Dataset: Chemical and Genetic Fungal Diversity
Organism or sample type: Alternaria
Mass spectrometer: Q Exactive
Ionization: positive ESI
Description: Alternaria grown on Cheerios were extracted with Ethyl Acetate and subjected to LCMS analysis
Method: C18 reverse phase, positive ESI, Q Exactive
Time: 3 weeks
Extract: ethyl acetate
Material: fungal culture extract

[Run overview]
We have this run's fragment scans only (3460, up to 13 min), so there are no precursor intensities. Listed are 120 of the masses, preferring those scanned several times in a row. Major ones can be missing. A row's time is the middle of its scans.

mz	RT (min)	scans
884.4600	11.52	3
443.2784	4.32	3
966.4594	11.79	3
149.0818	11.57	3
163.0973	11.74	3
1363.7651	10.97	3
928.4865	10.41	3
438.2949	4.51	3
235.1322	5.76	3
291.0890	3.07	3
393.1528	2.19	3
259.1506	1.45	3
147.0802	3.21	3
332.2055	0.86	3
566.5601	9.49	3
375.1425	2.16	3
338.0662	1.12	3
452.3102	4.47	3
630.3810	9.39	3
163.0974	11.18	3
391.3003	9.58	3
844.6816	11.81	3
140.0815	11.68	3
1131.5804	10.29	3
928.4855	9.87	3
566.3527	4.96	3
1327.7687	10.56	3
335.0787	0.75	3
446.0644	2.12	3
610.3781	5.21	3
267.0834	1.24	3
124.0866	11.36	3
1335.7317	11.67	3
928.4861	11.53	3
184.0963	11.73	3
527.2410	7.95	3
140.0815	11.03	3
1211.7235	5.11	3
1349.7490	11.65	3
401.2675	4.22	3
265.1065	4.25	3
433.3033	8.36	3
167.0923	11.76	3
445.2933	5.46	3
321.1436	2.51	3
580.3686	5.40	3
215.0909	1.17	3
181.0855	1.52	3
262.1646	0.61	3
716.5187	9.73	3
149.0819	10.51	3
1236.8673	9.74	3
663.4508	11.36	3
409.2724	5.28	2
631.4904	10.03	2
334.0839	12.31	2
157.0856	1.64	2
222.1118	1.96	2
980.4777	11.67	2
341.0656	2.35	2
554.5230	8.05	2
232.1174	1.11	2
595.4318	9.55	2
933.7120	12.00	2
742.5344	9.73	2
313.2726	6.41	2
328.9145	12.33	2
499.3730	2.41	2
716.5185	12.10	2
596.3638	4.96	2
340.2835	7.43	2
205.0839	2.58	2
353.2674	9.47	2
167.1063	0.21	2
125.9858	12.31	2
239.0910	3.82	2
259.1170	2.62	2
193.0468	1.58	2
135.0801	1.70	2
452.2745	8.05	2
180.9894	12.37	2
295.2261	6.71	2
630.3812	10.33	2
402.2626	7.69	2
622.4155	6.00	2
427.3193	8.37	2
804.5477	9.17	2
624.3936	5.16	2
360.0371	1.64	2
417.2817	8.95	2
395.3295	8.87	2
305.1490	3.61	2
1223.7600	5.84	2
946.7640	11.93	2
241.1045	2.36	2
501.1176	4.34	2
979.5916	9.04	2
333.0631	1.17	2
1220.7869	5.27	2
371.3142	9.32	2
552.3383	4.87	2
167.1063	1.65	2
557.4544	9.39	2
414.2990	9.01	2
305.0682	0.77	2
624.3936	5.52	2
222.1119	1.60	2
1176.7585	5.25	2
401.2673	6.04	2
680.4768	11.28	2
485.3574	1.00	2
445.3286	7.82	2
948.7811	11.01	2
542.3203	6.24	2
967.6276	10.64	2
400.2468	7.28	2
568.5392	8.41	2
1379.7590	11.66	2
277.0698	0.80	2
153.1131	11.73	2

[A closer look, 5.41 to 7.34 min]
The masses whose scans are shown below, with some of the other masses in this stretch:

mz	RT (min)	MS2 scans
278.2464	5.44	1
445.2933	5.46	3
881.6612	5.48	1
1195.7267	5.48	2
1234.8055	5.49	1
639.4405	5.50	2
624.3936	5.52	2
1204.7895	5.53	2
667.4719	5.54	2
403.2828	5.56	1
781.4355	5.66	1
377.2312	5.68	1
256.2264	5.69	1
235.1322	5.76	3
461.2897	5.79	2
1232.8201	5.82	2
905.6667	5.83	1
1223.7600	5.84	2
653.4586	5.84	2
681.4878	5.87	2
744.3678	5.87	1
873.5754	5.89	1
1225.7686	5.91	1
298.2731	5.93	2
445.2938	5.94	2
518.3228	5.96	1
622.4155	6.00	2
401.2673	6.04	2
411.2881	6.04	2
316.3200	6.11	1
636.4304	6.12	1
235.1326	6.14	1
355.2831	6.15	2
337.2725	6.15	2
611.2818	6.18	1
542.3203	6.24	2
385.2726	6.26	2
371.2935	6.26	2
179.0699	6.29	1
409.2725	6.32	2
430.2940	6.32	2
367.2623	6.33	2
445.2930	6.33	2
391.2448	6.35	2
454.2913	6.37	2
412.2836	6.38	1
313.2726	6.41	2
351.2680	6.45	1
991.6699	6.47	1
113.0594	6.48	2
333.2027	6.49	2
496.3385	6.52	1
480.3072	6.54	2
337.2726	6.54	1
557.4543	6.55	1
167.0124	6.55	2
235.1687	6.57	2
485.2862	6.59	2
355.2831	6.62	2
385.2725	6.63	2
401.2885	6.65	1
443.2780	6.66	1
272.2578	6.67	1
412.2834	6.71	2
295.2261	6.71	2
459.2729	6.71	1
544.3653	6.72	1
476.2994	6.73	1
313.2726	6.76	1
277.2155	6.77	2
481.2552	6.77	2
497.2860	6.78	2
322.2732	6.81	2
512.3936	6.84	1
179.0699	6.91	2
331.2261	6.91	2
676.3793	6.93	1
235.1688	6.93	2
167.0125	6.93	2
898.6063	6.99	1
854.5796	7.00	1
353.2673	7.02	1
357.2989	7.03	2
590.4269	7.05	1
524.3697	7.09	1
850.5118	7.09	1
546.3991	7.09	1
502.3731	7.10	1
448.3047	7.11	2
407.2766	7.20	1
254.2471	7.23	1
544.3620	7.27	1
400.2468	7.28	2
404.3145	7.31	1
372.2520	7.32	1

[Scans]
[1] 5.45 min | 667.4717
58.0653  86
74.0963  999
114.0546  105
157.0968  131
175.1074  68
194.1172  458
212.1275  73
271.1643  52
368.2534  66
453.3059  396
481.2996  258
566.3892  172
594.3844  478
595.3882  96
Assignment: Ion formula probably C34H63N6O7+. Confidence 0.51.
Assigned peaks:
m/z 58.0653 C3H8N+
m/z 74.0963 C4H12N+
m/z 114.0546 C5H8NO2+
m/z 157.0968 C7H13N2O2+
m/z 175.1074 C7H15N2O3+
m/z 194.1172 C11H16NO2+
m/z 212.1275 C11H18NO3+
m/z 271.1643 C13H23N2O4+
m/z 368.2534 C19H34N3O4+
m/z 453.3059 C23H41N4O5+
m/z 481.2996 C24H41N4O6+ (C10H22N2O lost)
m/z 566.3892 C29H52N5O6+ (C5H11NO lost)
m/z 594.3844 C30H52N5O7+ (C4H11N lost)

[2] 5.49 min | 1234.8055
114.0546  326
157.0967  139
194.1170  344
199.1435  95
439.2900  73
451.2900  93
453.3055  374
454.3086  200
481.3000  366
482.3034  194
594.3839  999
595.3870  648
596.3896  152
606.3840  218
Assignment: Small ions: 157.0967 C7H13N2O2+, 114.0546 C5H8NO2+.

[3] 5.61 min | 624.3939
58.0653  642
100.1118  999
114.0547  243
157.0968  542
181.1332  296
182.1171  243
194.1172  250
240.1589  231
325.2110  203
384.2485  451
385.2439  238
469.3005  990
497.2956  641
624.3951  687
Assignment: Tentatively CCC(C)C1NC(=O)C2CCCN2C(=O)C(CC(C)(C)O)OC(=O)CCNC(=O)C(C)N(C)C(=O)C(C(C)CC)N(C)C1=O or a related isomer (C31H53N5O8, [M+H]+). Confidence 0.51. Likely class: Peptidomimetics.
Assigned peaks:
m/z 58.0653 C3H8N+
m/z 100.1118 C6H14N+
m/z 114.0547 C5H8NO2+
m/z 157.0968 C7H13N2O2+
m/z 181.1332 C10H17N2O+
m/z 182.1171 C10H16NO2+
m/z 194.1172 C11H16NO2+
m/z 240.1589 C13H22NO3+
m/z 325.2110 C17H29N2O4+
m/z 384.2485 C19H34N3O5+
m/z 385.2439 C18H33N4O5+
m/z 469.3005 C23H41N4O6+ (C8H13NO2 lost)
m/z 497.2956 C24H41N4O7+ (C7H13NO lost)
m/z 624.3951 C31H54N5O8+ (precursor)

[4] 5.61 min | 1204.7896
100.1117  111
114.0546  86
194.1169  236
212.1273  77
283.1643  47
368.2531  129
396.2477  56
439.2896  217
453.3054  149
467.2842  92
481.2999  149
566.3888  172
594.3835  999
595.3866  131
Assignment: Ion formula probably C60H106N11O14+. Another ion of the same compound would help confirm this. Some main peaks are unassigned, so the spectrum may be mixed.

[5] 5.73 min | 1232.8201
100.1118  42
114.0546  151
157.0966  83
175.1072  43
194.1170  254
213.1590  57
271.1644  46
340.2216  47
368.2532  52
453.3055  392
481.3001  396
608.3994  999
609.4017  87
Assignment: The ion is C62H110N11O14+. Another ion of the same compound would help confirm this. Confidence 0.90.
Assigned peaks:
m/z 100.1118 C6H14N+
m/z 114.0546 C5H8NO2+
m/z 157.0966 C7H13N2O2+
m/z 175.1072 C7H15N2O3+
m/z 194.1170 C11H16NO2+
m/z 213.1590 C11H21N2O2+
m/z 271.1644 C13H23N2O4+
m/z 340.2216 C17H30N3O4+
m/z 368.2532 C19H34N3O4+

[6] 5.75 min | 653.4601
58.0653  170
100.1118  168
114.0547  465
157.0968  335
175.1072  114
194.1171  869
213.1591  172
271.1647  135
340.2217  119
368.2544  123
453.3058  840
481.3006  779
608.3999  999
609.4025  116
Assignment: Ion formula probably C33H61N6O7+. Confidence 0.55.
Assigned peaks:
m/z 58.0653 C3H8N+
m/z 100.1118 C6H14N+
m/z 114.0547 C5H8NO2+
m/z 157.0968 C7H13N2O2+
m/z 175.1072 C7H15N2O3+
m/z 194.1171 C11H16NO2+
m/z 213.1591 C11H21N2O2+
m/z 271.1647 C13H23N2O4+
m/z 340.2217 C17H30N3O4+
m/z 368.2544 C19H34N3O4+
m/z 453.3058 C23H41N4O5+
m/z 481.3006 C24H41N4O6+ (C9H20N2O lost)
m/z 608.3999 C31H54N5O7+ (C2H7N lost)

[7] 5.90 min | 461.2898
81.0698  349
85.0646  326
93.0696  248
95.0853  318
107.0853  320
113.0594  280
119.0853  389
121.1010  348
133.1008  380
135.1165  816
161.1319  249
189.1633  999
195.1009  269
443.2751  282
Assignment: C27H41O6+; most likely C27H40O6 as [M+H]+. No structure assigned. Confidence 0.71.
Assigned peaks:
m/z 81.0698 C6H9+
m/z 85.0646 C5H9O+
m/z 93.0696 C7H9+
m/z 95.0853 C7H11+
m/z 107.0853 C8H11+
m/z 113.0594 C6H9O2+
m/z 119.0853 C9H11+
m/z 121.1010 C9H13+
m/z 133.1008 C10H13+
m/z 135.1165 C10H15+
m/z 161.1319 C12H17+
m/z 189.1633 C14H21+
m/z 195.1009 C11H15O3+

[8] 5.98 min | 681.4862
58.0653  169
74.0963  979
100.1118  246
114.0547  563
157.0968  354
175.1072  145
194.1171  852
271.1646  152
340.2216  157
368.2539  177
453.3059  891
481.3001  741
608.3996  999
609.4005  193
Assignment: Ion formula probably C35H65N6O7+. Confidence 0.54.
Assigned peaks:
m/z 58.0653 C3H8N+
m/z 74.0963 C4H12N+
m/z 100.1118 C6H14N+
m/z 114.0547 C5H8NO2+
m/z 157.0968 C7H13N2O2+
m/z 175.1072 C7H15N2O3+
m/z 194.1171 C11H16NO2+
m/z 271.1646 C13H23N2O4+
m/z 340.2216 C17H30N3O4+
m/z 368.2539 C19H34N3O4+
m/z 453.3059 C23H41N4O5+
m/z 481.3001 C24H41N4O6+
m/z 608.3996 C31H54N5O7+ (C4H11N lost)

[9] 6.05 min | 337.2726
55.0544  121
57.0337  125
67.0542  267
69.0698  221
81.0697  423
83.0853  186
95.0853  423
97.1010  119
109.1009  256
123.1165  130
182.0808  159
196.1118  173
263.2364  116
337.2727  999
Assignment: Tentatively the lipid MG 18:2 (C21H38O4, [M+H-H2O]+). Confidence 0.69.
Assigned peaks:
m/z 55.0544 C4H7+
m/z 57.0337 C3H5O+
m/z 67.0542 C5H7+
m/z 69.0698 C5H9+
m/z 81.0697 C6H9+
m/z 83.0853 C6H11+
m/z 95.0853 C7H11+
m/z 97.1010 C7H13+
m/z 109.1009 C8H13+
m/z 123.1165 C9H15+
m/z 263.2364 C18H31O+ (C3H6O2 lost)
m/z 337.2727 C21H37O3+ (precursor)

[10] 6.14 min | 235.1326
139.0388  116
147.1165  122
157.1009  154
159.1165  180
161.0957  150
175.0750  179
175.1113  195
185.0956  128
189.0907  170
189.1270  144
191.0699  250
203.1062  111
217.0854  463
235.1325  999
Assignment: C14H19O3+; most likely C14H18O3 as [M+H]+. No structure assigned. Confidence 0.88. Likely class: Pyrans.
Possible structures for C14H18O3 [M+H]+ (probability):
Phomenin B, CC=C(C)C=C(C)c1cc(OC)c(C)c(=O)o1 28%
CC=C(C)C=C(C)c1oc(=O)cc(OC)c1C 14%
CCC=C(C)C=Cc1cc(OC)c(C)c(=O)o1 4%
something else 54%
Assigned peaks:
m/z 139.0388 C7H7O3+ (C7H12 lost)
m/z 147.1165 C11H15+ (C3H4O3 lost)
m/z 157.1009 C12H13+ (C2H6O3 lost)
m/z 159.1165 C12H15+ (C2H4O3 lost)
m/z 161.0957 C11H13O+ (C3H6O2 lost)
m/z 175.0750 C11H11O2+ (C3H8O lost)
m/z 175.1113 C12H15O+ (C2H4O2 lost)
m/z 185.0956 C13H13O+
m/z 189.0907 C12H13O2+ (C2H6O lost)
m/z 189.1270 C13H17O+ (CH2O2 lost)
m/z 191.0699 C11H11O3+ (C3H8 lost)
m/z 203.1062 C13H15O2+ (CH4O lost)
m/z 235.1325 C14H19O3+ (precursor)

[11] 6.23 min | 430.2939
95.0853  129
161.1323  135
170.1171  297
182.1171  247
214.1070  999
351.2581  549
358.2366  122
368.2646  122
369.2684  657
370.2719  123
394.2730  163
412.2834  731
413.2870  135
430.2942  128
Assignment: Tentatively CCC(C)c1c(O)c(C(=O)C2C3C(C)CC(C)CC3C=CC2C2(C)OC2C)c(O)n1C (C26H39NO4, [M+H]+). This scan alone may not settle the call. Confidence 0.70.
Possible structures for C26H39NO4 [M+H]+ (probability):
CCC(C)c1c(O)c(C(=O)C2C3C(C)CC(C)CC3C=CC2C2(C)OC2C)c(O)n1C 70%
C=C(C(C)O)C1C=CC2CC(C)CC(C)C2C1C(O)=C1C(=O)C(C(C)CC)N(C)C1=O 6%
CC1=CC2CC(C)CC(C)C2C(C(=O)C2=C(O)C(C(C)C)N(C)C2=O)C1C1(C)OC1C 5%
CC(C)CC1C(=O)C(=C(O)C2C3C(C)CC(C)CC3C=CC2C2(C)OC2C)C(=O)N1C 3%
something else 16%
Assigned peaks:
m/z 95.0853 C7H11+
m/z 161.1323 C12H17+
m/z 170.1171 C9H16NO2+
m/z 182.1171 C10H16NO2+
m/z 214.1070 C10H16NO4+
m/z 358.2366 C22H32NO3+ (C4H8O lost)
m/z 394.2730 C26H36NO2+ (2 H2O lost)
m/z 412.2834 C26H38NO3+ (H2O lost)
m/z 430.2942 C26H40NO4+ (precursor)

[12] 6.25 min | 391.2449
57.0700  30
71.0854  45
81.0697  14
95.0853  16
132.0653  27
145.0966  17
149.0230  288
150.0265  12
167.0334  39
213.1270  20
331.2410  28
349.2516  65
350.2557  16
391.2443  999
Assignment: C21H36NaO5+; most likely C21H36O5 as [M+Na]+. No structure assigned. Confidence 0.75.
Assigned peaks:
m/z 57.0700 C4H9+
m/z 71.0854 C5H11+
m/z 81.0697 C6H9+
m/z 95.0853 C7H11+
m/z 149.0230 C8H5O3+
m/z 167.0334 C8H7O4+
m/z 213.1270 C15H17O+
m/z 391.2443 C21H36NaO5+ (precursor)

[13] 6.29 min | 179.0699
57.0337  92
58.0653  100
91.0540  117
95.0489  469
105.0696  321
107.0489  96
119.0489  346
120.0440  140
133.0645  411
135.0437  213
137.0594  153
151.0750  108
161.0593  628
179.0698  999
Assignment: C10H11O3+; most likely C10H10O3 as [M+H]+. No structure assigned. Confidence 0.86.
Assigned peaks:
m/z 57.0337 C3H5O+ (C7H6O2 lost)
m/z 91.0540 C7H7+ (C3H4O3 lost)
m/z 95.0489 C6H7O+ (C4H4O2 lost)
m/z 105.0696 C8H9+ (C2H2O3 lost)
m/z 107.0489 C7H7O+ (C3H4O2 lost)
m/z 119.0489 C8H7O+ (C2H4O2 lost)
m/z 133.0645 C9H9O+ (CH2O2 lost)
m/z 135.0437 C8H7O2+ (C2H4O lost)
m/z 137.0594 C8H9O2+ (C2H2O lost)
m/z 151.0750 C9H11O2+ (CO lost)
m/z 161.0593 C10H9O2+ (H2O lost)
m/z 179.0698 C10H11O3+ (precursor)

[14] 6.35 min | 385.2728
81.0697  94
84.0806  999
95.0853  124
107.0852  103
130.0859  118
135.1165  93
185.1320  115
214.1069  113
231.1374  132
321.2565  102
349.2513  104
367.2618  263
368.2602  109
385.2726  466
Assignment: Mass differences fit H2O to 367.2618, 2 H2O to 349.2513, CH2O2 + H2O to 321.2565. Small ions: 135.1165 C10H15+, 130.0859 C6H12NO2+, 107.0852 C8H11+, 95.0853 C7H11+, 84.0806 C5H10N+, 81.0697 C6H9+. Often a marker: 84.0806 (lysine or pipecolate immonium); isomers are possible.

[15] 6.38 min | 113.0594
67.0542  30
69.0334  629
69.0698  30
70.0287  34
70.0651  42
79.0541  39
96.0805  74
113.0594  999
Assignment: Tentatively (Hydroxyethyl)methacrylate, C=C(C)C(=O)OCCO (C6H10O3, [M+H-H2O]+). Confidence 0.67.
Possible structures for C6H10O3 [M+H-H2O]+ (probability):
(Hydroxyethyl)methacrylate, C=C(C)C(=O)OCCO 67%
something else 33%
Assigned peaks:
m/z 67.0542 C5H7+ (CH2O2 lost)
m/z 69.0334 C4H5O+ (C2H4O lost)
m/z 69.0698 C5H9+ (CO2 lost)
m/z 113.0594 C6H9O2+ (precursor)

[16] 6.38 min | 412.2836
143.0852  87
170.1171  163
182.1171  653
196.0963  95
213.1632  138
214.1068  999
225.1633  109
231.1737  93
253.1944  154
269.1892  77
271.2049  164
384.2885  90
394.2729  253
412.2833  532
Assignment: The ion is C26H38NO3+. Confidence 0.99. Likely class: Prenol lipids.
Assigned peaks:
m/z 143.0852 C11H11+
m/z 170.1171 C9H16NO2+
m/z 182.1171 C10H16NO2+
m/z 196.0963 C10H14NO3+
m/z 213.1632 C16H21+ (C10H17NO3 lost)
m/z 225.1633 C17H21+ (C9H17NO3 lost)
m/z 231.1737 C16H23O+ (C10H15NO2 lost)
m/z 253.1944 C19H25+ (C7H13NO3 lost)
m/z 269.1892 C19H25O+ (C7H13NO2 lost)
m/z 271.2049 C19H27O+ (C7H11NO2 lost)
m/z 384.2885 C25H38NO2+ (CO lost)
m/z 394.2729 C26H36NO2+ (H2O lost)
m/z 412.2833 C26H38NO3+ (precursor)

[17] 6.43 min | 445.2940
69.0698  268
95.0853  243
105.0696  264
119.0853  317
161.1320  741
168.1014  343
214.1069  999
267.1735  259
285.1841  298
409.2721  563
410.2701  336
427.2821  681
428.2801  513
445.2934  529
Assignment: C27H41O5+; most likely C27H40O5 as [M+H]+. No structure assigned. Confidence 0.87.
Assigned peaks:
m/z 69.0698 C5H9+
m/z 95.0853 C7H11+
m/z 105.0696 C8H9+
m/z 119.0853 C9H11+
m/z 161.1320 C12H17+
m/z 267.1735 C19H23O+ (C8H18O4 lost)
m/z 285.1841 C19H25O2+ (C8H16O3 lost)
m/z 409.2721 C27H37O3+ (2 H2O lost)
m/z 427.2821 C27H39O4+ (H2O lost)
m/z 445.2934 C27H41O5+ (precursor)

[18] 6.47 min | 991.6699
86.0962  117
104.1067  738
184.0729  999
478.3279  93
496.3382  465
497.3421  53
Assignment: The ion is C48H101N2O14P2+. Confidence 0.98. Likely class: Glycerophospholipids.
Assigned peaks:
m/z 86.0962 C5H12N+
m/z 104.1067 C5H14NO+
m/z 184.0729 C5H15NO4P+
m/z 478.3279 C24H49NO6P+
m/z 496.3382 C24H51NO7P+

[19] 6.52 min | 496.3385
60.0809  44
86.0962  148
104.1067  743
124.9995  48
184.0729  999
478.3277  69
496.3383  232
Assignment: [M+H]+ of LPC 16:0, C24H50NO7P (rule-based lipid annotation).
Assigned peaks:
m/z 60.0809 C3H10N+
m/z 86.0962 C5H12N+
m/z 104.1067 C5H14NO+
m/z 124.9995 C2H6O4P+
m/z 184.0729 C5H15NO4P+
m/z 478.3277 C24H49NO6P+ (H2O lost)
m/z 496.3383 C24H51NO7P+ (precursor)

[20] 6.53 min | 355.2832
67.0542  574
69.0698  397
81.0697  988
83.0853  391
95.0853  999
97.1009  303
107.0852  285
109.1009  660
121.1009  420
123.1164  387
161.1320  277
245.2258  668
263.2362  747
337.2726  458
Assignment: C21H39O4+; most likely C21H38O4 as [M+H]+. No structure assigned. Confidence 0.97.
Assigned peaks:
m/z 67.0542 C5H7+
m/z 69.0698 C5H9+
m/z 81.0697 C6H9+
m/z 83.0853 C6H11+
m/z 95.0853 C7H11+
m/z 97.1009 C7H13+
m/z 107.0852 C8H11+
m/z 109.1009 C8H13+
m/z 121.1009 C9H13+
m/z 123.1164 C9H15+
m/z 161.1320 C12H17+
m/z 245.2258 C18H29+
m/z 263.2362 C18H31O+ (C3H8O3 lost)
m/z 337.2726 C21H37O3+ (H2O lost)

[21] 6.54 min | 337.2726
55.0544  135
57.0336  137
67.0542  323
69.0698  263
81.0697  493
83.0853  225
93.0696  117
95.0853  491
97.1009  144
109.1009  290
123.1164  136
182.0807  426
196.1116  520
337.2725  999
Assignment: The ion is C21H37O3+. Confidence 0.93.
Assigned peaks:
m/z 55.0544 C4H7+
m/z 57.0336 C3H5O+
m/z 67.0542 C5H7+
m/z 69.0698 C5H9+
m/z 81.0697 C6H9+
m/z 83.0853 C6H11+
m/z 93.0696 C7H9+
m/z 95.0853 C7H11+
m/z 97.1009 C7H13+
m/z 109.1009 C8H13+
m/z 123.1164 C9H15+
m/z 337.2725 C21H37O3+ (precursor)

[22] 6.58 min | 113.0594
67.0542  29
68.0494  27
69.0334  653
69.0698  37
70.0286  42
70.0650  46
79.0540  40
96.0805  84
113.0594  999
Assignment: Tentatively (Hydroxyethyl)methacrylate, C=C(C)C(=O)OCCO (C6H10O3, [M+H-H2O]+). Confidence 0.67.
Possible structures for C6H10O3 [M+H-H2O]+ (probability):
(Hydroxyethyl)methacrylate, C=C(C)C(=O)OCCO 67%
something else 33%
Assigned peaks:
m/z 67.0542 C5H7+ (CH2O2 lost)
m/z 69.0334 C4H5O+ (C2H4O lost)
m/z 69.0698 C5H9+ (CO2 lost)
m/z 113.0594 C6H9O2+ (precursor)

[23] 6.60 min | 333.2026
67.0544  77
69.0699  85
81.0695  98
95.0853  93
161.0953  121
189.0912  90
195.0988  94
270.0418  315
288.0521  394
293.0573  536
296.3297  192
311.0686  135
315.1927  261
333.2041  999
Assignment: Ion formula probably C18H30NaO4+.

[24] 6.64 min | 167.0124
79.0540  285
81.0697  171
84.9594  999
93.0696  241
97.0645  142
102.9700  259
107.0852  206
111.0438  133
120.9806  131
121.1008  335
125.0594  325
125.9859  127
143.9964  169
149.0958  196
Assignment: Probably not a sample metabolite as such: calcium adduct ion, CaC5H7N2O2+. This scan alone may not settle the call. Confidence 0.84.

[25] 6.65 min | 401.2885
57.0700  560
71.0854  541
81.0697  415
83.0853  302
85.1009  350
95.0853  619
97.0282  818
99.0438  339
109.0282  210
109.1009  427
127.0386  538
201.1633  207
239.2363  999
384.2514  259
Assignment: The ion is C22H41O6+. Confidence 1.00.
Assigned peaks:
m/z 57.0700 C4H9+
m/z 71.0854 C5H11+
m/z 81.0697 C6H9+
m/z 83.0853 C6H11+
m/z 85.1009 C6H13+
m/z 95.0853 C7H11+
m/z 97.0282 C5H5O2+
m/z 99.0438 C5H7O2+
m/z 109.0282 C6H5O2+
m/z 109.1009 C8H13+
m/z 127.0386 C6H7O3+
m/z 201.1633 C15H21+
m/z 239.2363 C16H31O+ (C6H10O5 lost)

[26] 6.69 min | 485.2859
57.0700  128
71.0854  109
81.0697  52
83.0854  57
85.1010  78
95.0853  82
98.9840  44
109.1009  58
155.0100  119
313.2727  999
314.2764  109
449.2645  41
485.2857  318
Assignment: Tentatively the lipid LPG 16:0 (C22H45O9P, [M+H]+). Confidence 0.68.
Assigned peaks:
m/z 57.0700 C4H9+
m/z 71.0854 C5H11+
m/z 81.0697 C6H9+
m/z 83.0854 C6H11+
m/z 85.1010 C6H13+
m/z 95.0853 C7H11+
m/z 98.9840 H4O4P+
m/z 109.1009 C8H13+
m/z 155.0100 C3H8O5P+
m/z 313.2727 C19H37O3+ (C3H9O6P lost)
m/z 449.2645 C22H42O7P+ (2 H2O lost)
m/z 485.2857 C22H46O9P+ (precursor)

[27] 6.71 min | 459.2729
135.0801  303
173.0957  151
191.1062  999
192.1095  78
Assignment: Likely CCCCOCCOCC(O)COc1ccc(C(C)(C)c2ccc(OCC3CO3)cc2)cc1 (C27H38O6, [M+H]+). Confidence 0.71. Likely class: Benzene and substituted derivatives.
Possible structures for C27H38O6 [M+H]+ (probability):
CCCCOCCOCC(O)COc1ccc(C(C)(C)c2ccc(OCC3CO3)cc2)cc1 71%
something else 29%
Assigned peaks:
m/z 135.0801 C9H11O+
m/z 173.0957 C12H13O+
m/z 191.1062 C12H15O2+ from *C(C)(C)c1ccc(OCC2CO2)cc1

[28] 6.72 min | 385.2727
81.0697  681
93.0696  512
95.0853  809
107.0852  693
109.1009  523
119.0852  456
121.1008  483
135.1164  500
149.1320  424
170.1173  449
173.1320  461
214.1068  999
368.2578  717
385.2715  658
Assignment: The ion is C25H37O3+. Confidence 0.93.
Assigned peaks:
m/z 81.0697 C6H9+
m/z 93.0696 C7H9+
m/z 95.0853 C7H11+
m/z 107.0852 C8H11+
m/z 109.1009 C8H13+
m/z 119.0852 C9H11+
m/z 121.1008 C9H13+
m/z 135.1164 C10H15+
m/z 149.1320 C11H17+
m/z 173.1320 C13H17+
m/z 385.2715 C25H37O3+ (precursor)

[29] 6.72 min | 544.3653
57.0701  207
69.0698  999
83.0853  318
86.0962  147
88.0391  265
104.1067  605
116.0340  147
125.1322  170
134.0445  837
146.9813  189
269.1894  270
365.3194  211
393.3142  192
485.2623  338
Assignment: Ranked ion formulas (unconfirmed): C29H54NO6S+ 0.46. Small ions: 125.1322 C9H17+, 116.0340 C4H6NO3+, 104.1067 C5H14NO+, 88.0391 C3H6NO2+, 86.0962 C5H12N+, 83.0853 C6H11+, 69.0698 C5H9+, 57.0701 C4H9+. Often a marker: 104.1067 (choline); isomers are possible.

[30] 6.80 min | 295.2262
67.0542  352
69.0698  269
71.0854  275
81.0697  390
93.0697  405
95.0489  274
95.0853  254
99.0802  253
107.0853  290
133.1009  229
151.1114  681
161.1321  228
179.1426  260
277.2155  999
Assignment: Tentatively the lipid FA 18:3;O (C18H30O3, [M+H]+). Confidence 0.56.
Assigned peaks:
m/z 67.0542 C5H7+
m/z 69.0698 C5H9+
m/z 71.0854 C5H11+
m/z 81.0697 C6H9+
m/z 93.0697 C7H9+
m/z 95.0489 C6H7O+
m/z 95.0853 C7H11+
m/z 99.0802 C6H11O+ (C12H20O2 lost)
m/z 107.0853 C8H11+ (C10H20O3 lost)
m/z 133.1009 C10H13+ (C8H18O3 lost)
m/z 151.1114 C10H15O+ (C8H16O2 lost)
m/z 161.1321 C12H17+ (C6H14O3 lost)
m/z 179.1426 C12H19O+ (C6H12O2 lost)
m/z 277.2155 C18H29O2+ (H2O lost)

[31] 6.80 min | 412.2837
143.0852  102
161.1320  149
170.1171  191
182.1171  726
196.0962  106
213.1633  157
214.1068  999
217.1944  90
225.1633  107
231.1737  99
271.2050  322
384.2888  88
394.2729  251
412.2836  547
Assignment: The ion is C26H38NO3+. Confidence 0.99. Likely class: Prenol lipids.
Assigned peaks:
m/z 143.0852 C11H11+
m/z 161.1320 C12H17+
m/z 170.1171 C9H16NO2+
m/z 182.1171 C10H16NO2+
m/z 196.0962 C10H14NO3+
m/z 213.1633 C16H21+ (C10H17NO3 lost)
m/z 217.1944 C16H25+ (C10H13NO3 lost)
m/z 225.1633 C17H21+ (C9H17NO3 lost)
m/z 231.1737 C16H23O+ (C10H15NO2 lost)
m/z 271.2050 C19H27O+ (C7H11NO2 lost)
m/z 384.2888 C25H38NO2+ (CO lost)
m/z 394.2729 C26H36NO2+ (H2O lost)
m/z 412.2836 C26H38NO3+ (precursor)

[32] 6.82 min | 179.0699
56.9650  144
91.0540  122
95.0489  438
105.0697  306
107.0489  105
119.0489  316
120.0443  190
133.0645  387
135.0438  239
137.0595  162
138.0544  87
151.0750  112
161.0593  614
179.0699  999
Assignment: C10H11O3+; most likely C10H10O3 as [M+H]+. No structure assigned. Confidence 0.87.
Assigned peaks:
m/z 91.0540 C7H7+ (C3H4O3 lost)
m/z 95.0489 C6H7O+ (C4H4O2 lost)
m/z 105.0697 C8H9+ (C2H2O3 lost)
m/z 107.0489 C7H7O+ (C3H4O2 lost)
m/z 119.0489 C8H7O+ (C2H4O2 lost)
m/z 133.0645 C9H9O+ (CH2O2 lost)
m/z 135.0438 C8H7O2+ (C2H4O lost)
m/z 137.0595 C8H9O2+ (C2H2O lost)
m/z 151.0750 C9H11O2+ (CO lost)
m/z 161.0593 C10H9O2+ (H2O lost)
m/z 179.0699 C10H11O3+ (precursor)

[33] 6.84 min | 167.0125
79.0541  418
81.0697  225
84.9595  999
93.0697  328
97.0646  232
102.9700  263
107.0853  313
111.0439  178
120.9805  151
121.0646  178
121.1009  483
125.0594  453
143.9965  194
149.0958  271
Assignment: Ion formula probably C11H3O2+. May be an in-source fragment.

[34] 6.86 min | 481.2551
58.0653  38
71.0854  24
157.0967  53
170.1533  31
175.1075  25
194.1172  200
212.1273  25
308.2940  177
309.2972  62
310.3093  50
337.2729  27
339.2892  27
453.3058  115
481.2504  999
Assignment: Comes out with scan 27, and the two masses fit one molecule, C27H38O6, as [M+H]+ there and [M+Na]+ here. Without that clue: Small ions: 170.1533 C10H20NO+, 157.0967 C7H13N2O2+, 71.0854 C5H11+, 58.0653 C3H8N+.

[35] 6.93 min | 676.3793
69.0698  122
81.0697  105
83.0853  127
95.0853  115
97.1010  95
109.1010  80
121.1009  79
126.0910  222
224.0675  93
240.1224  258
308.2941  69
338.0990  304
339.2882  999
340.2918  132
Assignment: Small ions: 126.0910 C7H12NO+, 121.1009 C9H13+, 109.1010 C8H13+, 97.1010 C7H13+, 95.0853 C7H11+, 83.0853 C6H11+, 81.0697 C6H9+, 69.0698 C5H9+.

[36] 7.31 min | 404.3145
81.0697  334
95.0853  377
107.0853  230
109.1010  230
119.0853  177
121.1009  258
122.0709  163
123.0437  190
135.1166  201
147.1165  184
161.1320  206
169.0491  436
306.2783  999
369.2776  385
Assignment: The ion is C25H42NO3+. Confidence 1.00.
Assigned peaks:
m/z 81.0697 C6H9+
m/z 95.0853 C7H11+
m/z 107.0853 C8H11+
m/z 109.1010 C8H13+
m/z 119.0853 C9H11+
m/z 121.1009 C9H13+
m/z 123.0437 C7H7O2+
m/z 135.1166 C10H15+
m/z 147.1165 C11H15+
m/z 161.1320 C12H17+
m/z 306.2783 C20H36NO+ (C5H6O2 lost)
m/z 369.2776 C25H37O2+ (H2O + NH3 lost)

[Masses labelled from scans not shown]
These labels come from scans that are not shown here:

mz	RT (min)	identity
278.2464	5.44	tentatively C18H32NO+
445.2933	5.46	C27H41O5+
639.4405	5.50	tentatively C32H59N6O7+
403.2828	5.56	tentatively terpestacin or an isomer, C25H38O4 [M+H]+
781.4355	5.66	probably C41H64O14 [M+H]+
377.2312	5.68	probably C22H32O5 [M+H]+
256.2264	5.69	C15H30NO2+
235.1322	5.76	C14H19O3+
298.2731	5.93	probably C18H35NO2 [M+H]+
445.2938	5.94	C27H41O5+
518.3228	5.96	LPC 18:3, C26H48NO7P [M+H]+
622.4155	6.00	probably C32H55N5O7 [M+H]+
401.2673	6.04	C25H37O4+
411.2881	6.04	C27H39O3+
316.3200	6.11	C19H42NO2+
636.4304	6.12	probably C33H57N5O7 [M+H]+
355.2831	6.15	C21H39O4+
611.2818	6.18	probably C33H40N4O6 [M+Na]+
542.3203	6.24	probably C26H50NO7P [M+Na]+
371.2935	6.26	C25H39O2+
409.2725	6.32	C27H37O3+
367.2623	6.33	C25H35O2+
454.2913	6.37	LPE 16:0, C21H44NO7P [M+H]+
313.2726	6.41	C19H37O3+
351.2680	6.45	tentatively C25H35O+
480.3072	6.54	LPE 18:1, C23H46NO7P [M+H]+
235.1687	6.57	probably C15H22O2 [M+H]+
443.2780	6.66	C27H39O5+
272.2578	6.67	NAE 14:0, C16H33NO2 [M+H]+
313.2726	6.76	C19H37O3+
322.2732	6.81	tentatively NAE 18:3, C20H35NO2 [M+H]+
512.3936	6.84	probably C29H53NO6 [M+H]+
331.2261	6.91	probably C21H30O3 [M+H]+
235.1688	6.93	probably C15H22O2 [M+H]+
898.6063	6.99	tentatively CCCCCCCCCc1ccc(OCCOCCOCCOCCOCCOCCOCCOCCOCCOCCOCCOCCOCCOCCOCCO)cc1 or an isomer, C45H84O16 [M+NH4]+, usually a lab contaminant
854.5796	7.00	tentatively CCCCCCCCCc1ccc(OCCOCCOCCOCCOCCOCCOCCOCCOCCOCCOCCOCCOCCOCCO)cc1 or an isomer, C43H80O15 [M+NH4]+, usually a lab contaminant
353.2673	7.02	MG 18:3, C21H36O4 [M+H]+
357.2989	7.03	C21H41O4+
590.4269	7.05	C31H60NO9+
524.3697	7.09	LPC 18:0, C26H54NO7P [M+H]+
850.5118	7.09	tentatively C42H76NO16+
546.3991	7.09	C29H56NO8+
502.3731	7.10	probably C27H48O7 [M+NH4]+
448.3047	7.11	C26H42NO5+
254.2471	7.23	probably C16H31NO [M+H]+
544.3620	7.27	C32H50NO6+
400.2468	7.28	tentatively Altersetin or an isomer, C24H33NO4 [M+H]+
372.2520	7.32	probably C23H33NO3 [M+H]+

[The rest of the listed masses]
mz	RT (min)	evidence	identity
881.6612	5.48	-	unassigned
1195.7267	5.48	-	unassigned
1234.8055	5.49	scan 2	unassigned
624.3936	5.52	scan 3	tentatively CCC(C)C1NC(=O)C2CCCN2C(=O)C(CC(C)(C)O)OC(=O)CCNC(=O)C(C)N(C)C(=O)C(C(C)CC)N(C)C1=O or an isomer, C31H53N5O8 [M+H]+
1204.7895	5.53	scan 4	tentatively C60H106N11O14+ (the spectrum may be mixed)
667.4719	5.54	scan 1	tentatively C34H63N6O7+
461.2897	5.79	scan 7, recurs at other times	probably C27H40O6 [M+H]+ (perhaps background, or a peak's tail)
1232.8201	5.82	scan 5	probably C62H110N11O14+
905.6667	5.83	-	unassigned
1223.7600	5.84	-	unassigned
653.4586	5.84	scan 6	tentatively C33H61N6O7+
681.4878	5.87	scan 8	tentatively C35H65N6O7+
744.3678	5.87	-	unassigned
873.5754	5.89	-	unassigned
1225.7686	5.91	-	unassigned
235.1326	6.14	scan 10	probably C14H18O3 [M+H]+
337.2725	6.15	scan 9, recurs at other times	tentatively MG 18:2, C21H38O4 [M+H-H2O]+ (perhaps background, or a peak's tail)
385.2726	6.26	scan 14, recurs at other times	unassigned (perhaps background, or a peak's tail)
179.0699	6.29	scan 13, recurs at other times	probably C10H10O3 [M+H]+ (perhaps background, or a peak's tail)
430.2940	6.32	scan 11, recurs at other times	tentatively CCC(C)c1c(O)c(C(=O)C2C3C(C)CC(C)CC3C=CC2C2(C)OC2C)c(O)n1C, C26H39NO4 [M+H]+ (perhaps background, or a peak's tail)
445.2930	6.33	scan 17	probably C27H40O5 [M+H]+
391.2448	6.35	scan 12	probably C21H36O5 [M+Na]+
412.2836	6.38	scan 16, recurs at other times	C26H38NO3+ (perhaps background, or a peak's tail)
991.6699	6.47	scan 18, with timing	probably [2M+H]+ of the molecule that gives 496.3385 (LPC 16:0)
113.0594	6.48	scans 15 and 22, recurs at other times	tentatively (Hydroxyethyl)methacrylate, C6H10O3 [M+H-H2O]+, usually a lab contaminant (perhaps background, or a peak's tail)
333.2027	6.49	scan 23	tentatively C18H30NaO4+
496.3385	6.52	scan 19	LPC 16:0, C24H50NO7P [M+H]+
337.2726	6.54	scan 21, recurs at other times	C21H37O3+ (perhaps background, or a peak's tail)
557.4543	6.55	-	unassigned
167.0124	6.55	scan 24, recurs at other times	probably a calcium adduct ion (perhaps background, or a peak's tail)
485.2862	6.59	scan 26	tentatively LPG 16:0, C22H45O9P [M+H]+
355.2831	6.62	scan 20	probably C21H38O4 [M+H]+
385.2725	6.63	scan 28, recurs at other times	C25H37O3+ (perhaps background, or a peak's tail)
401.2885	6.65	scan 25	C22H41O6+
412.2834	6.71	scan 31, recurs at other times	C26H38NO3+ (perhaps background, or a peak's tail)
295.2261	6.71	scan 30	tentatively FA 18:3;O, C18H30O3 [M+H]+
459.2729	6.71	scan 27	likely CCCCOCCOCC(O)COc1ccc(C(C)(C)c2ccc(OCC3CO3)cc2)cc1, C27H38O6 [M+H]+, usually a lab contaminant
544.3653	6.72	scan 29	unassigned
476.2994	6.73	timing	probably [M+NH4]+ of the molecule that gives 459.2729 (C27H38O6), usually a lab contaminant
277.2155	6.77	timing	probably [M+H-H2O]+ of the molecule that gives 295.2261 (tentatively FA 18:3;O)
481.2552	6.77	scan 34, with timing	probably [M+Na]+ of the molecule that gives 459.2729 (C27H38O6), usually a lab contaminant
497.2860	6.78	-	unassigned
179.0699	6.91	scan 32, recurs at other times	probably C10H10O3 [M+H]+ (perhaps background, or a peak's tail)
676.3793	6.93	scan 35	unassigned
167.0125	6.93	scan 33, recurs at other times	tentatively C11H3O2+ (perhaps background, or a peak's tail)
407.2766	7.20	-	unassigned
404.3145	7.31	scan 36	C25H42NO3+

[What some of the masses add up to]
- At 6.52 min, 2 masses probably come from one molecule, LPC 16:0 (C24H50NO7P): 496.3385 [M+H]+ and 991.6699 [2M+H]+.
- At 6.71 min, 2 masses probably come from one molecule, tentatively FA 18:3;O (C18H30O3): 295.2261 [M+H]+ and 277.2155 [M+H-H2O]+.
- At 6.71 min, 3 masses probably come from one molecule, likely CCCCOCCOCC(O)COc1ccc(C(C)(C)c2ccc(OCC3CO3)cc2)cc1 (C27H38O6), usually a lab contaminant: 459.2729 [M+H]+, 481.2552 [M+Na]+ and 476.2994 [M+NH4]+.